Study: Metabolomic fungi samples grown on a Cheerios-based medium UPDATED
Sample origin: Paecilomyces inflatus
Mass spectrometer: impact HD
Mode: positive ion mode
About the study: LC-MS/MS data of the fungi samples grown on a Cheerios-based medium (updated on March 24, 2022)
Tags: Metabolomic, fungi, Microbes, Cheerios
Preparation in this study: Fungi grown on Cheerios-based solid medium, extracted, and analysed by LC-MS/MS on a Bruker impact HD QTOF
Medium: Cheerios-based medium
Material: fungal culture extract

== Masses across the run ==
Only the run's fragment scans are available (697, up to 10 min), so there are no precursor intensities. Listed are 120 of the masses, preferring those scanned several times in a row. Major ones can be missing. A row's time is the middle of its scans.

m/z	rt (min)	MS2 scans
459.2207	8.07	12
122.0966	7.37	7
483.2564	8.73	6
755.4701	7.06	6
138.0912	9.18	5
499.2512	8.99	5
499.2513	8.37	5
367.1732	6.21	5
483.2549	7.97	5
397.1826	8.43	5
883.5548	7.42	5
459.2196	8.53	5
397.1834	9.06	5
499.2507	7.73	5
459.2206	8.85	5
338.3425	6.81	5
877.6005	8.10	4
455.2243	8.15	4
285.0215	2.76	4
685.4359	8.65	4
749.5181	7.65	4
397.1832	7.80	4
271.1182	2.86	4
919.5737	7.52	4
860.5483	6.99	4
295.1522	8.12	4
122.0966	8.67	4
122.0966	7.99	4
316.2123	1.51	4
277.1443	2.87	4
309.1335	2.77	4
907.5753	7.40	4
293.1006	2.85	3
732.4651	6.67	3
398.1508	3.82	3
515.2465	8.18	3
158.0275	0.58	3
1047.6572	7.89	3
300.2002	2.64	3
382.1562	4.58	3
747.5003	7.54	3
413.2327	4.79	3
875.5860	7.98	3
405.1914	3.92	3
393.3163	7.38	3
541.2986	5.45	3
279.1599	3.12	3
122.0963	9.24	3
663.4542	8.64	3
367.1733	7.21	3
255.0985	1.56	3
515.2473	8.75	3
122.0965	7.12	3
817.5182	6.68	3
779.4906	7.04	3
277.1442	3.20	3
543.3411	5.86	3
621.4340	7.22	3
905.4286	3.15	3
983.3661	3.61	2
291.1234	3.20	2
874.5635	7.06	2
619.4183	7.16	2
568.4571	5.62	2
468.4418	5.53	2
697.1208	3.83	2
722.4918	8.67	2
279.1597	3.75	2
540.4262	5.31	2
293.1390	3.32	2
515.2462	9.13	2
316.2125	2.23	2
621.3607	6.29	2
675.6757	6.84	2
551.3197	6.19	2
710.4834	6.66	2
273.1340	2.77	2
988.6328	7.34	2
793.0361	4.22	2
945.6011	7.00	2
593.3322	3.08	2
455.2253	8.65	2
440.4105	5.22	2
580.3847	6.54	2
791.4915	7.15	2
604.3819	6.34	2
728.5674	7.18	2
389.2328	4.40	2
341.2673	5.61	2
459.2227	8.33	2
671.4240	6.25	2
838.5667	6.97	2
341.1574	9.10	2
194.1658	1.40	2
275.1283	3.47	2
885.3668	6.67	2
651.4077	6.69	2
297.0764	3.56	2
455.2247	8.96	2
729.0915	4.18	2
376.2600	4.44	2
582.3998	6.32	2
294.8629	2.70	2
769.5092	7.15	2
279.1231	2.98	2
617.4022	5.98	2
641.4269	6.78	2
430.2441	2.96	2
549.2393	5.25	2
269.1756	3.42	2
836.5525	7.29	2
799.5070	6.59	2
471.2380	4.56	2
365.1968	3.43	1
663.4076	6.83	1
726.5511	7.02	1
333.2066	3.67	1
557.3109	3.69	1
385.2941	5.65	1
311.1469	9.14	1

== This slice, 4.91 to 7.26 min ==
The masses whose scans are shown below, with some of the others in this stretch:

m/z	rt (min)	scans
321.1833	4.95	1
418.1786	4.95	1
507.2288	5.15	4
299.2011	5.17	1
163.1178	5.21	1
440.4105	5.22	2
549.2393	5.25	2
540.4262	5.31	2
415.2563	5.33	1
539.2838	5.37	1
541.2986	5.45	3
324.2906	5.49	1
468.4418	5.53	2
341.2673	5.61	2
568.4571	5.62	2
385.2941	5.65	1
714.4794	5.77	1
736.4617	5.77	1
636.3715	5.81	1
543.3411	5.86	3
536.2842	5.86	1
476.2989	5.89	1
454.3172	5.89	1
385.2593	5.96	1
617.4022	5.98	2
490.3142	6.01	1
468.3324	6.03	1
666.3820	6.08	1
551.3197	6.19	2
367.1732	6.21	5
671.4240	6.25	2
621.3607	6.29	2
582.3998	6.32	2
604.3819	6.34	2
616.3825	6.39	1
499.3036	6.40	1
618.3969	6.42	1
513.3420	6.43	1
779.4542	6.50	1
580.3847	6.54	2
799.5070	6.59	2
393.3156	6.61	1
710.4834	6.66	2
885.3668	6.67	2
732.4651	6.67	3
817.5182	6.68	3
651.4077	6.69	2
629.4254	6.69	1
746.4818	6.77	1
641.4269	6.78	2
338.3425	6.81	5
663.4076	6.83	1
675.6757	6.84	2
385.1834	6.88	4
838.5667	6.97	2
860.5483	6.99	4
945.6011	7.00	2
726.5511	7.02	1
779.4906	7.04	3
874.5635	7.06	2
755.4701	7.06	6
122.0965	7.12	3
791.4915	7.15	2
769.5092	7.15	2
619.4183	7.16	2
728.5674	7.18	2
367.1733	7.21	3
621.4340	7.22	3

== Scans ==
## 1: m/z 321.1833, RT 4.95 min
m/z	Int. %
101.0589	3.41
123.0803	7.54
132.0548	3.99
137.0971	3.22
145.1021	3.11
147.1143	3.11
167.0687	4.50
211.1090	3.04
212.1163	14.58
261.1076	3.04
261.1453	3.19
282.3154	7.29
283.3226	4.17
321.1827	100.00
Ion formula probably C20H26NaO2+. Another ion of the same compound would help confirm this.

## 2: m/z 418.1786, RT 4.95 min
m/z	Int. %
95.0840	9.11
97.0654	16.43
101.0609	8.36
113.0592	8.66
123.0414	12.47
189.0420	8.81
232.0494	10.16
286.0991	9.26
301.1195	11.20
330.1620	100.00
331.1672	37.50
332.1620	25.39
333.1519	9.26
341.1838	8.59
Small ions: 97.0654 C6H9O+.

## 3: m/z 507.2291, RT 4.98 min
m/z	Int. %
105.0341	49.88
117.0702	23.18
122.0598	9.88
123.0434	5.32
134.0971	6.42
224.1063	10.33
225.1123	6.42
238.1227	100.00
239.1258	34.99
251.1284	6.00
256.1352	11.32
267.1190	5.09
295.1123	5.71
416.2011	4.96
Asperphenamate, O=C(NC(COC(=O)C(Cc1ccccc1)NC(=O)c1ccccc1)Cc1ccccc1)c1ccccc1; C32H30N2O4, [M+H]+. No standard was run. (p = 0.94).
Peaks:
105.0341: C7H5O+ benzoyl
117.0702: C9H9+
122.0598: C7H8NO+
134.0971: C9H12N+
225.1123: C12H17O4+
238.1227: C16H16NO+
251.1284: C14H19O4+
295.1123: C22H15O+
416.2011: C30H26NO+
Candidates for C32H30N2O4 [M+H]+, with the chance of each:
94% Asperphenamate, O=C(NC(COC(=O)C(Cc1ccccc1)NC(=O)c1ccccc1)Cc1ccccc1)c1ccccc1
6% something else

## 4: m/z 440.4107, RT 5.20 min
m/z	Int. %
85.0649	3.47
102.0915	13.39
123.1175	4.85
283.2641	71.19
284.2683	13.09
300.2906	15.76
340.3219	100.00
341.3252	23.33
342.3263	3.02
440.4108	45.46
C27H54NO3+; most likely C27H53NO3 as [M+H]+. No structure assigned. (p = 0.95).
Peaks:
102.0915: C5H12NO+
123.1175: C9H15+
283.2641: C18H35O2+
300.2906: C18H38NO2+
340.3219: C21H42NO2+
440.4108: C27H54NO3+ (precursor)
Candidates for C27H53NO3 [M+H]+, with the chance of each:
20% CCCCCCCCCCCCCCCC(=O)OCCN1C(C)(C)CC(O)CC1(C)C (in silico)
80% something else

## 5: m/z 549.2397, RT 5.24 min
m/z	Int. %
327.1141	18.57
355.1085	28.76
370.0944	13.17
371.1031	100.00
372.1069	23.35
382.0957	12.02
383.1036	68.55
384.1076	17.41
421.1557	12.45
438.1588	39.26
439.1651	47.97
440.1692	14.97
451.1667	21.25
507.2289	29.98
Ion formula probably C34H33N2O5+. Another ion of the same compound would help confirm this. (p = 0.79).
Peaks:
327.1141: C21H15N2O2+
355.1085: C22H15N2O3+
370.0944: C22H14N2O4+•
371.1031: C22H15N2O4+
382.0957: C23H14N2O4+•
383.1036: C23H15N2O4+
421.1557: C27H21N2O3+
438.1588: C27H22N2O4+•
439.1651: C27H23N2O4+
451.1667: C28H23N2O4+
507.2289: C32H31N2O4+

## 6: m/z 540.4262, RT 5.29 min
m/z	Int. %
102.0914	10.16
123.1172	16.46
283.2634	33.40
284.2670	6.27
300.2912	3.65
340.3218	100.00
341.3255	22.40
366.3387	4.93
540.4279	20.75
C31H58NO6+; most likely C31H57NO6 as [M+H]+. No structure assigned. (p = 0.81).
Peaks:
102.0914: C5H12NO+
123.1172: C9H15+
283.2634: C18H35O2+
340.3218: C21H42NO2+
366.3387: C23H44NO2+
540.4279: C31H58NO6+ (precursor)
Candidates for C31H57NO6 [M+H]+, with the chance of each:
23% CCCCCCCCCCCCCCCC(=O)OCCN1C(C)(C)CC(OC(=O)CCC(=O)O)CC1(C)C (in silico)
77% something else

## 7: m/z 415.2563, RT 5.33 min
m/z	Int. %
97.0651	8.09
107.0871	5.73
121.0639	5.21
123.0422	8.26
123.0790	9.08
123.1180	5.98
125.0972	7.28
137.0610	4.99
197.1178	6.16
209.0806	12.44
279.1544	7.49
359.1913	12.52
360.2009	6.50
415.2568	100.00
Small ions: 97.0651 C6H9O+.

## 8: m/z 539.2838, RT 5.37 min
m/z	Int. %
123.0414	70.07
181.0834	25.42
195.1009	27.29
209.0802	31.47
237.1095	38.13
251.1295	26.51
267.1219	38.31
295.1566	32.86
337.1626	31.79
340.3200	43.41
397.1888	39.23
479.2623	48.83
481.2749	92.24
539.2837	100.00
Neutral losses: C2H4O2 to 479.2623.

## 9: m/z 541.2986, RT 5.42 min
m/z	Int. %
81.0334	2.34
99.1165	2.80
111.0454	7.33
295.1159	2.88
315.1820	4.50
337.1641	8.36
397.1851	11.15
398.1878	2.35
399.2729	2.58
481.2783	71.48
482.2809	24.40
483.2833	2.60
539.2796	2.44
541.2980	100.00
C26H46NaO10+; most likely C26H46O10 as [M+Na]+. No structure assigned. (p = 0.95).
Peaks:
295.1159: C13H20NaO6+
315.1820: C16H27O6+
337.1641: C16H26NaO6+
397.1851: C18H30NaO8+
481.2783: C24H42NaO8+
541.2980: C26H46NaO10+ (precursor)

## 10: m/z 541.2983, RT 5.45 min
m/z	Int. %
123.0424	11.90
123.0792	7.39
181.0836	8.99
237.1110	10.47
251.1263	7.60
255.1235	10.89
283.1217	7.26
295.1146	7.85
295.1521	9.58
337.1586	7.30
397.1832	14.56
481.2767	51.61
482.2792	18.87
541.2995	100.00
C26H46NaO10+; most likely C26H46O10 as [M+Na]+. No structure assigned. This scan alone may not settle the call. (p = 0.92).
Peaks:
123.0792: C6H12NaO+
181.0836: C8H14NaO3+
237.1110: C11H18NaO4+
251.1263: C12H20NaO4+
255.1235: C13H19O5+
295.1521: C14H24NaO5+
397.1832: C18H30NaO8+
481.2767: C24H42NaO8+
541.2995: C26H46NaO10+ (precursor)

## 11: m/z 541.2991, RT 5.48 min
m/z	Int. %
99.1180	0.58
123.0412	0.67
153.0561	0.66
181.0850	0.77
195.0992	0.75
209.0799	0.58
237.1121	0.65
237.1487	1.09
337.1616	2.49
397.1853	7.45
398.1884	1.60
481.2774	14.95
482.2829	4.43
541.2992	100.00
C26H46NaO10+; most likely C26H46O10 as [M+Na]+. No structure assigned. (p = 0.97).
Peaks:
195.0992: C9H16NaO3+
237.1121: C13H17O4+
237.1487: C14H21O3+
337.1616: C16H26NaO6+
397.1853: C18H30NaO8+
481.2774: C24H42NaO8+
541.2992: C26H46NaO10+ (precursor)

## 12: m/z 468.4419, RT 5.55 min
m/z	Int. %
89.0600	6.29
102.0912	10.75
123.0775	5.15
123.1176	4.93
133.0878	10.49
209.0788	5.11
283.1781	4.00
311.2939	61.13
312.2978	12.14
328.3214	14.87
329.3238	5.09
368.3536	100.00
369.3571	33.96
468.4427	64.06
Tentatively CCCCCCCCCCCCCCCCCC(=O)OCCN1C(C)(C)CC(O)CC1(C)C or a related isomer (C29H57NO3, [M+H]+). (p = 0.60).
Peaks:
102.0912: C5H12NO+
123.1176: C9H15+
328.3214: C20H42NO2+
368.3536: C23H46NO2+
468.4427: C29H58NO3+ (precursor)

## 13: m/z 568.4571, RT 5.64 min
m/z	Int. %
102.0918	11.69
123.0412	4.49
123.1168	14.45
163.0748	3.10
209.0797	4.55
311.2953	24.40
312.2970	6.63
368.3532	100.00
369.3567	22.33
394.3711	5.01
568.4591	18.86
C33H62NO6+; most likely C33H61NO6 as [M+H]+. No structure assigned. (p = 0.82).
Peaks:
102.0918: C5H12NO+
123.1168: C9H15+
311.2953: C20H39O2+
368.3532: C23H46NO2+
568.4591: C33H62NO6+ (precursor)
Candidates for C33H61NO6 [M+H]+, with the chance of each:
21% CCCCCCCCCCCCCCCCCC(=O)OCCN1C(C)(C)CC(OC(=O)CCC(=O)O)CC1(C)C (in silico)
79% something else

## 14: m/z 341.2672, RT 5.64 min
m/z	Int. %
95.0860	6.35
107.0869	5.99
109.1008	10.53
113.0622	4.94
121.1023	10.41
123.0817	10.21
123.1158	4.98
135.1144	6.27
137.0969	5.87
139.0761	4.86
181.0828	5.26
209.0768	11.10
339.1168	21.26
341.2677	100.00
Small ions: 139.0761 C8H11O2+, 137.0969 C9H13O+, 95.0860 C7H11+.

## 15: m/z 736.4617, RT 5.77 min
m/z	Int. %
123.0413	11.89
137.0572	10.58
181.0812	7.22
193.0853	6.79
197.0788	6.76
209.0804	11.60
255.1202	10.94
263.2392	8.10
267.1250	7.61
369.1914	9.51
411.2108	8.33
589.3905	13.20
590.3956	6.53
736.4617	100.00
C39H63N5NaO7+; most likely C39H63N5O7 as [M+Na]+. No structure assigned. Another ion of the same compound would help confirm this. (p = 0.86).
Peaks:
137.0572: C6H10NaO2+
193.0853: C9H11N3O2+•
197.0788: C8H14NaO4+
267.1250: C15H15N4O+
411.2108: C18H32N2NaO7+
736.4617: C39H63N5NaO7+ (precursor)

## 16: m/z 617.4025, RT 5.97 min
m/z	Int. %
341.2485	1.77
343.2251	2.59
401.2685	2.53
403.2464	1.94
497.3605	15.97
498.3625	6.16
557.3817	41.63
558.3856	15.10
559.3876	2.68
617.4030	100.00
C34H58NaO8+; most likely C34H58O8 as [M+Na]+. No structure assigned. (p = 0.96). Likely class: Prenol lipids.
Peaks:
341.2485: C23H33O2+
343.2251: C20H32NaO3+
403.2464: C22H36NaO5+
497.3605: C30H50NaO4+
557.3817: C32H54NaO6+
617.4030: C34H58NaO8+ (precursor)
Candidates for C34H58O8 [M+Na]+, with the chance of each:
6% Dereplicator Identification - (+)-eurylene|eurylene, CC(=O)OC(CCC(OC(C)=O)C1(C)CCC(C(C)(O)CCC=C(C)C)O1)C1(C)CCC(C(C)(O)CCC=C(C)C)O1
4% CC(=O)OC1(C)CCC2OC(C)(C)C(O)CCC2(C)C1CCC1C(C)(OC(C)=O)CCC2OC(C)(C)C(O)CCC21C
90% something else

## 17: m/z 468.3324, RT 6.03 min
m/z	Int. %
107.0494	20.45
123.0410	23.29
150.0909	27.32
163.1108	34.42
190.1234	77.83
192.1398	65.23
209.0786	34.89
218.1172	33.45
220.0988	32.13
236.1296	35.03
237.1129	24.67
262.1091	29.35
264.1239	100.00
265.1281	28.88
Ion formula probably C26H46NO6+. This spectrum alone may not be enough to confirm it.

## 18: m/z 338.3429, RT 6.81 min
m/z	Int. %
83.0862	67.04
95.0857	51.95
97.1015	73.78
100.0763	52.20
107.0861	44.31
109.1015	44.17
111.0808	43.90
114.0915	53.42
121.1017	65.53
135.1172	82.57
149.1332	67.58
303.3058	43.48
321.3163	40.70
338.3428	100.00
Ion formula C22H44NO+; adduct and structure open. (p = 1.00). Likely class: Fatty Acyls.
Peaks:
83.0862: C6H11+
95.0857: C7H11+
97.1015: C7H13+
100.0763: C5H10NO+
107.0861: C8H11+
109.1015: C8H13+
111.0808: C7H11O+
114.0915: C6H12NO+
121.1017: C9H13+
135.1172: C10H15+
149.1332: C11H17+
303.3058: C22H39+
321.3163: C22H41O+
338.3428: C22H44NO+ (precursor)

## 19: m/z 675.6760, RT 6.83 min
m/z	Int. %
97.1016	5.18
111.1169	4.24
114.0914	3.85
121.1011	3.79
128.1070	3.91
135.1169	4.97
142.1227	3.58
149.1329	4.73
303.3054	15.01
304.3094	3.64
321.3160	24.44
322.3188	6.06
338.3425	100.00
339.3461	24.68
Ion formula C44H87N2O2+; adduct and structure open. (p = 0.99). Likely class: Fatty Acyls.
Peaks:
97.1016: C7H13+
111.1169: C8H15+
135.1169: C10H15+
149.1329: C11H17+
303.3054: C22H39+
321.3160: C22H41O+
338.3425: C22H44NO+

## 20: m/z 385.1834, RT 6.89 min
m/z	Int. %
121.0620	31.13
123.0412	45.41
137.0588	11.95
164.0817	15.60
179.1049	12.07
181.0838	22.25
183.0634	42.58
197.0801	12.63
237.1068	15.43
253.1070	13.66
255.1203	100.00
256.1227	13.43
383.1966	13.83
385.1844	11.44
Ion formula probably C17H30NaO8+. (p = 0.60).
Peaks:
121.0620: C6H10NaO+
179.1049: C9H16NaO2+
181.0838: C8H14NaO3+
183.0634: C7H12NaO4+
255.1203: C11H20NaO5+
385.1844: C17H30NaO8+ (precursor)

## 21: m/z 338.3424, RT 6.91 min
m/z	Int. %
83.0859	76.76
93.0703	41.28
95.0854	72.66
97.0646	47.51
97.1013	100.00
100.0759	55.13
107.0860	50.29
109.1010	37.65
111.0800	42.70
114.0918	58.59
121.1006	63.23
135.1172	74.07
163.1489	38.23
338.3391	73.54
Formula candidates: C22H44NO+ 0.79. The first would be C22H43NO as [M+H]+. If C22H44NO+: assigned ions: 163.1489 C12H19+, 135.1172 C10H15+, 121.1006 C9H13+, 114.0918 C6H12NO+, 111.0800 C7H11O+, 109.1010 C8H13+, 107.0860 C8H11+, 100.0759 C5H10NO+, 97.1013 C7H13+, 97.0646 C6H9O+, 95.0854 C7H11+, 93.0703 C7H9+, 83.0859 C6H11+.

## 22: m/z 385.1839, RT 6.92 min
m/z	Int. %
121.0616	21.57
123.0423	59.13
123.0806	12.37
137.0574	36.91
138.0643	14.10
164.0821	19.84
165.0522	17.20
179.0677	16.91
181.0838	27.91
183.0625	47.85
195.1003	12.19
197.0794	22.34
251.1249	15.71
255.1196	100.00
Ion formula probably C17H30NaO8+. (p = 0.60).
Peaks:
123.0806: C8H11O+
137.0574: C6H10NaO2+
165.0522: C7H10NaO3+
179.0677: C8H12NaO3+
181.0838: C8H14NaO3+
183.0625: C7H12NaO4+
195.1003: C9H16NaO3+
197.0794: C8H14NaO4+

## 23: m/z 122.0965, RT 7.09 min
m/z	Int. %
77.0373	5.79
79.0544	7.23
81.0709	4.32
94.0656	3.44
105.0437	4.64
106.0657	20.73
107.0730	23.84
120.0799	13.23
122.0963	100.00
C8H12N+; most likely C8H11N as [M+H]+. No structure assigned. (p = 0.89).
Peaks:
79.0544: C6H7+
81.0709: C6H9+
94.0656: C6H8N+
106.0657: C7H8N+
107.0730: C7H9N+•
122.0963: C8H12N+ (precursor)
Candidates for C8H11N [M+H]+, with the chance of each:
21% 2,4,6-Trimethylpyridine, Cc1cc(C)nc(C)c1
4% 3,5-Xylidine, Cc1cc(C)cc(N)c1
3% 2,3-Xylidine, Cc1cccc(N)c1C
3% 2,4-Dimethylaniline, Cc1ccc(N)c(C)c1
69% something else

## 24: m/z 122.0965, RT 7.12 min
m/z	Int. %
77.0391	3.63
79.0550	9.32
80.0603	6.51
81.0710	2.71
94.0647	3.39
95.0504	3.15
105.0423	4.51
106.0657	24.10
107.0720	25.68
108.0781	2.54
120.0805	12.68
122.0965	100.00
C8H12N+; most likely C8H11N as [M+H]+. No structure assigned.

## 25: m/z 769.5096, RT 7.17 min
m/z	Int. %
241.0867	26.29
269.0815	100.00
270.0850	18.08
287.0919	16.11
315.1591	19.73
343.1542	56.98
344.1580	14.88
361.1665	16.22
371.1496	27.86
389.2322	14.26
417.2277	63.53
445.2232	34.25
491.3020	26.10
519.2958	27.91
Ion formula probably C42H73O12+. Another ion of the same compound would help confirm this. (p = 0.66).
Peaks:
241.0867: C15H13O3+
269.0815: C16H13O4+
287.0919: C16H15O5+
315.1591: C19H23O4+
343.1542: C20H23O5+
361.1665: C20H25O6+
371.1496: C21H23O6+
389.2322: C23H33O5+
417.2277: C24H33O6+
491.3020: C28H43O7+

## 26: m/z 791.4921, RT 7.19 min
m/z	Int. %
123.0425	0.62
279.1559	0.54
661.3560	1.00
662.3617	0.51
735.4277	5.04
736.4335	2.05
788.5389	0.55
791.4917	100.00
Ion formula probably C42H72NaO12+. This scan alone may not settle the call. (p = 0.75).
Peaks:
661.3560: C34H54NaO11+
735.4277: C38H64NaO12+
791.4917: C42H72NaO12+ (precursor)

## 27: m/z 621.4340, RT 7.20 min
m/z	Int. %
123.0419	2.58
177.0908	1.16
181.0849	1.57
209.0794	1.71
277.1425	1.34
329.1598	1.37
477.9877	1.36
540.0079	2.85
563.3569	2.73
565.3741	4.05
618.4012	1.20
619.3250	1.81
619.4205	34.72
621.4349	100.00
Ion formula probably C34H62NaO8+. This spectrum alone may not be enough to confirm it.

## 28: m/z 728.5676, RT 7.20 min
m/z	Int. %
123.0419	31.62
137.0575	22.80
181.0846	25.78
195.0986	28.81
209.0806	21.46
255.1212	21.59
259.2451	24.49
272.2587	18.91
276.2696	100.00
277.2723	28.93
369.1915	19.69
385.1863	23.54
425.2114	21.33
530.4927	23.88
C41H78NO9+; most likely C41H77NO9 as [M+H]+. No structure assigned.

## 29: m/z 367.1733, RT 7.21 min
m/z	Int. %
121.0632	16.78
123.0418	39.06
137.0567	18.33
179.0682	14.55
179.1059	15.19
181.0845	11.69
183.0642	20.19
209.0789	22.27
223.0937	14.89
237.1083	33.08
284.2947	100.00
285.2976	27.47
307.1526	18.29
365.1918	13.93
Ion formula probably C17H28NaO7+. This spectrum alone may not be enough to confirm it.

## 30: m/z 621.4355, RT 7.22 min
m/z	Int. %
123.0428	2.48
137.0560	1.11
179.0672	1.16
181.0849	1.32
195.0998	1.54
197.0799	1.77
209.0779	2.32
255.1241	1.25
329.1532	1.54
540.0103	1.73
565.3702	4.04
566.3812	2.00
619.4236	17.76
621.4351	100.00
Ion formula probably C34H62NaO8+. This spectrum alone may not be enough to confirm it.

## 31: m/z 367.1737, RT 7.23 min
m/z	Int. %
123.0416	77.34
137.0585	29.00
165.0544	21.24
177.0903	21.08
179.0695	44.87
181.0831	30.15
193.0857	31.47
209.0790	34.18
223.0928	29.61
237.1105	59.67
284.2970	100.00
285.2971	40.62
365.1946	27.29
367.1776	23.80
Ion formula probably C17H28NaO7+. This spectrum alone may not be enough to confirm it. (p = 0.67).
Peaks:
137.0585: C6H10NaO2+
165.0544: C9H9O3+
181.0831: C8H14NaO3+
193.0857: C11H13O3+
209.0790: C9H14NaO4+
237.1105: C11H18NaO4+
367.1776: C17H28NaO7+ (precursor)

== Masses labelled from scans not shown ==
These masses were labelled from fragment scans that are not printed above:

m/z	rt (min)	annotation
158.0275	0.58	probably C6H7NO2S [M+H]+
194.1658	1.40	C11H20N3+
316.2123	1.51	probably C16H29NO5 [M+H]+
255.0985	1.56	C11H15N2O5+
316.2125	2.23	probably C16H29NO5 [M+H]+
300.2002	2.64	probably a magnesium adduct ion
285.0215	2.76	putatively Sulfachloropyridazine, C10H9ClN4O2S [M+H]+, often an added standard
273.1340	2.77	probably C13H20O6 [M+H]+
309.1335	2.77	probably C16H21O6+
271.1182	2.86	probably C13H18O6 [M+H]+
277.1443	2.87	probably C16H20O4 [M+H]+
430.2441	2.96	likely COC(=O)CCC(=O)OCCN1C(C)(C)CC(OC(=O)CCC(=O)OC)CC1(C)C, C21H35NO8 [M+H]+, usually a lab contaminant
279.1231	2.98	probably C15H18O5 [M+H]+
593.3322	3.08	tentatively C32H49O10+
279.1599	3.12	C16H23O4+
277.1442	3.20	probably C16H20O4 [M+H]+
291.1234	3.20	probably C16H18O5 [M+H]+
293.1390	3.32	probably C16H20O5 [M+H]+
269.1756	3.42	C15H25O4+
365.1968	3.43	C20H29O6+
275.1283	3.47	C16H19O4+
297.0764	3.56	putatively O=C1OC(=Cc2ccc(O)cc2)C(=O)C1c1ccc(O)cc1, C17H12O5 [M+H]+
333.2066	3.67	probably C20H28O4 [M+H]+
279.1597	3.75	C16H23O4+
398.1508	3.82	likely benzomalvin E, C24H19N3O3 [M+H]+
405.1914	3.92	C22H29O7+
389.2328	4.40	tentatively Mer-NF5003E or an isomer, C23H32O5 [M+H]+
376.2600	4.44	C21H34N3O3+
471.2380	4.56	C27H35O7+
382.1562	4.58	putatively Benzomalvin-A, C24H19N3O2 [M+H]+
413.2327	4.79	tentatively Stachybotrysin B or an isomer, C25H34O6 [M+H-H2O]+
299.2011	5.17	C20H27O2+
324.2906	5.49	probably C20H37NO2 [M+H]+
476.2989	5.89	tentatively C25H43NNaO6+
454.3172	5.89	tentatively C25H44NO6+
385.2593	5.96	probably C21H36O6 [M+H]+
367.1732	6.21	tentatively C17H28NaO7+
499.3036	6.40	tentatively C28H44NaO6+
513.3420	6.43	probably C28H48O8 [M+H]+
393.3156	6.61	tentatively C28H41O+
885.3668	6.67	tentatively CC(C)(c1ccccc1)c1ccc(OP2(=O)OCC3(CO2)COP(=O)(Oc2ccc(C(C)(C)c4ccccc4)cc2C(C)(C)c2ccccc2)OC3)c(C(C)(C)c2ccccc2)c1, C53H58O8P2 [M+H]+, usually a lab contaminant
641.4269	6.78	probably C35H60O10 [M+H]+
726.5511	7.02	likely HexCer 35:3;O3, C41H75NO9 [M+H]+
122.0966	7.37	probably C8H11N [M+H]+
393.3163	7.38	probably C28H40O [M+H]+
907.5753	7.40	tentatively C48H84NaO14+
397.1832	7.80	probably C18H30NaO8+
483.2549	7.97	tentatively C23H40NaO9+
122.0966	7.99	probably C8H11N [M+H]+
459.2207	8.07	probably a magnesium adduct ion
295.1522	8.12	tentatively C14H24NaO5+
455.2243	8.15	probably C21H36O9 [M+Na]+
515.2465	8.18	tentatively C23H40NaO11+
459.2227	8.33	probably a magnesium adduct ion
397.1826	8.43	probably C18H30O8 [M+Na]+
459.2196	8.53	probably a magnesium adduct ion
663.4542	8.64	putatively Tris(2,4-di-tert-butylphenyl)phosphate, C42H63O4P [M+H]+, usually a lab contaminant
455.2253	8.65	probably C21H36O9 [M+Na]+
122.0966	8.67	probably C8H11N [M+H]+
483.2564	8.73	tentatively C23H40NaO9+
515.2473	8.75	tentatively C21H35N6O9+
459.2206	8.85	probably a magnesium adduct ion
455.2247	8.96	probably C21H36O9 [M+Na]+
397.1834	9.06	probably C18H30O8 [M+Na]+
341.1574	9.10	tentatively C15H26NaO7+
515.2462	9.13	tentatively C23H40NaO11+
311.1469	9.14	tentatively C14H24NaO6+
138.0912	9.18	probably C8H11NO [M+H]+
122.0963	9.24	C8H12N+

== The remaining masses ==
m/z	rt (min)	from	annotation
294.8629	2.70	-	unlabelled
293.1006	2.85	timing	probably [M+Na]+ of the molecule that gives 271.1182 (C13H18O6)
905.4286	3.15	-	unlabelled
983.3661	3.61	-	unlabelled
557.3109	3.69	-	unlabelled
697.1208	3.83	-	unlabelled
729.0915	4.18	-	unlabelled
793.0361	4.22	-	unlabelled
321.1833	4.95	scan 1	tentatively C20H26NaO2+
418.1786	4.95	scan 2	unlabelled
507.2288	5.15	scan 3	Asperphenamate, C32H30N2O4 [M+H]+
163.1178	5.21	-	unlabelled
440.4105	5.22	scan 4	probably C27H53NO3 [M+H]+
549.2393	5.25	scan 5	tentatively C34H33N2O5+
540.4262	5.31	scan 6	probably C31H57NO6 [M+H]+
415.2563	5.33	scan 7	unlabelled
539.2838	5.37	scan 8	unlabelled
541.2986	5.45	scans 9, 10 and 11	probably C26H46O10 [M+Na]+
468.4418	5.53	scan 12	tentatively CCCCCCCCCCCCCCCCCC(=O)OCCN1C(C)(C)CC(O)CC1(C)C or an isomer, C29H57NO3 [M+H]+, usually a lab contaminant
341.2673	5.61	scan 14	unlabelled
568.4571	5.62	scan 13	probably C33H61NO6 [M+H]+
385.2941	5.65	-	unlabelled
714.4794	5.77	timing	probably [M+H]+ of the molecule that gives 736.4617 (C39H63N5O7)
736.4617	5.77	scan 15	probably C39H63N5O7 [M+Na]+
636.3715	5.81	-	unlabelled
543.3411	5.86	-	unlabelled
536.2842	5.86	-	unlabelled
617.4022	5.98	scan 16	probably C34H58O8 [M+Na]+
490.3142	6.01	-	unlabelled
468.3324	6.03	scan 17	tentatively C26H46NO6+
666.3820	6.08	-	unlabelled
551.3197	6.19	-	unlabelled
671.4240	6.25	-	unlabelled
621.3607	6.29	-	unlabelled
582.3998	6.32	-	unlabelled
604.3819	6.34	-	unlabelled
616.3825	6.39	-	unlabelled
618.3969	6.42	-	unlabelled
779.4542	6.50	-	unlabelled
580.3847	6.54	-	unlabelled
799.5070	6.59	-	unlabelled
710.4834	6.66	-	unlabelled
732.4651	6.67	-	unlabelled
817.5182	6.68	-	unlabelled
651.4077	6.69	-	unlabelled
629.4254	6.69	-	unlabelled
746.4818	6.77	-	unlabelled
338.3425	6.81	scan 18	C22H44NO+
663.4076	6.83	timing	probably [M+Na]+ of the molecule that gives 641.4269 (C35H60O10)
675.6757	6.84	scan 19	C44H87N2O2+
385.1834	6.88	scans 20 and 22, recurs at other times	tentatively C17H30NaO8+ (perhaps background, or a peak's tail)
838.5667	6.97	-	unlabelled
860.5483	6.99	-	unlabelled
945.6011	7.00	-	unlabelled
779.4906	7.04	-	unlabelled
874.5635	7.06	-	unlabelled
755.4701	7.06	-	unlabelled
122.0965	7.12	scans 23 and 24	probably C8H11N [M+H]+
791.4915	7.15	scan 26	tentatively C42H72NaO12+
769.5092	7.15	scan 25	tentatively C42H73O12+
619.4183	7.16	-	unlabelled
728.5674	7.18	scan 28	probably C41H77NO9 [M+H]+
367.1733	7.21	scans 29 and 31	tentatively C17H28NaO7+
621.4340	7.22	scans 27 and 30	tentatively C34H62NaO8+
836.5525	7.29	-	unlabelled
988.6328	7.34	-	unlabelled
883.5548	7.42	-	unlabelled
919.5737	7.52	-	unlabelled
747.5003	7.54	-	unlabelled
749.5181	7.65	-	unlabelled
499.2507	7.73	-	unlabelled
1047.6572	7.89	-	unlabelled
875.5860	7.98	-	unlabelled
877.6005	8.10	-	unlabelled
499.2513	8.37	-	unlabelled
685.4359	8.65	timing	probably [M+Na]+ of the molecule that gives 663.4542 (putatively Tris(2,4-di-tert-butylphenyl)phosphate), usually a lab contaminant
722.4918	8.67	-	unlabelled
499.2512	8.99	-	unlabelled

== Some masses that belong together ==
- At 2.86 min, 2 masses probably come from one molecule, C13H18O6: 271.1182 [M+H]+ and 293.1006 [M+Na]+.
- At 5.77 min, 2 masses probably come from one molecule, C39H63N5O7: 736.4617 [M+Na]+ and 714.4794 [M+H]+.
- At 6.78 min, 2 masses probably come from one molecule, C35H60O10: 641.4269 [M+H]+ and 663.4076 [M+Na]+.
- At 8.64 min, 2 masses probably come from one molecule, putatively Tris(2,4-di-tert-butylphenyl)phosphate (C42H63O4P), usually a lab contaminant: 663.4542 [M+H]+ and 685.4359 [M+Na]+.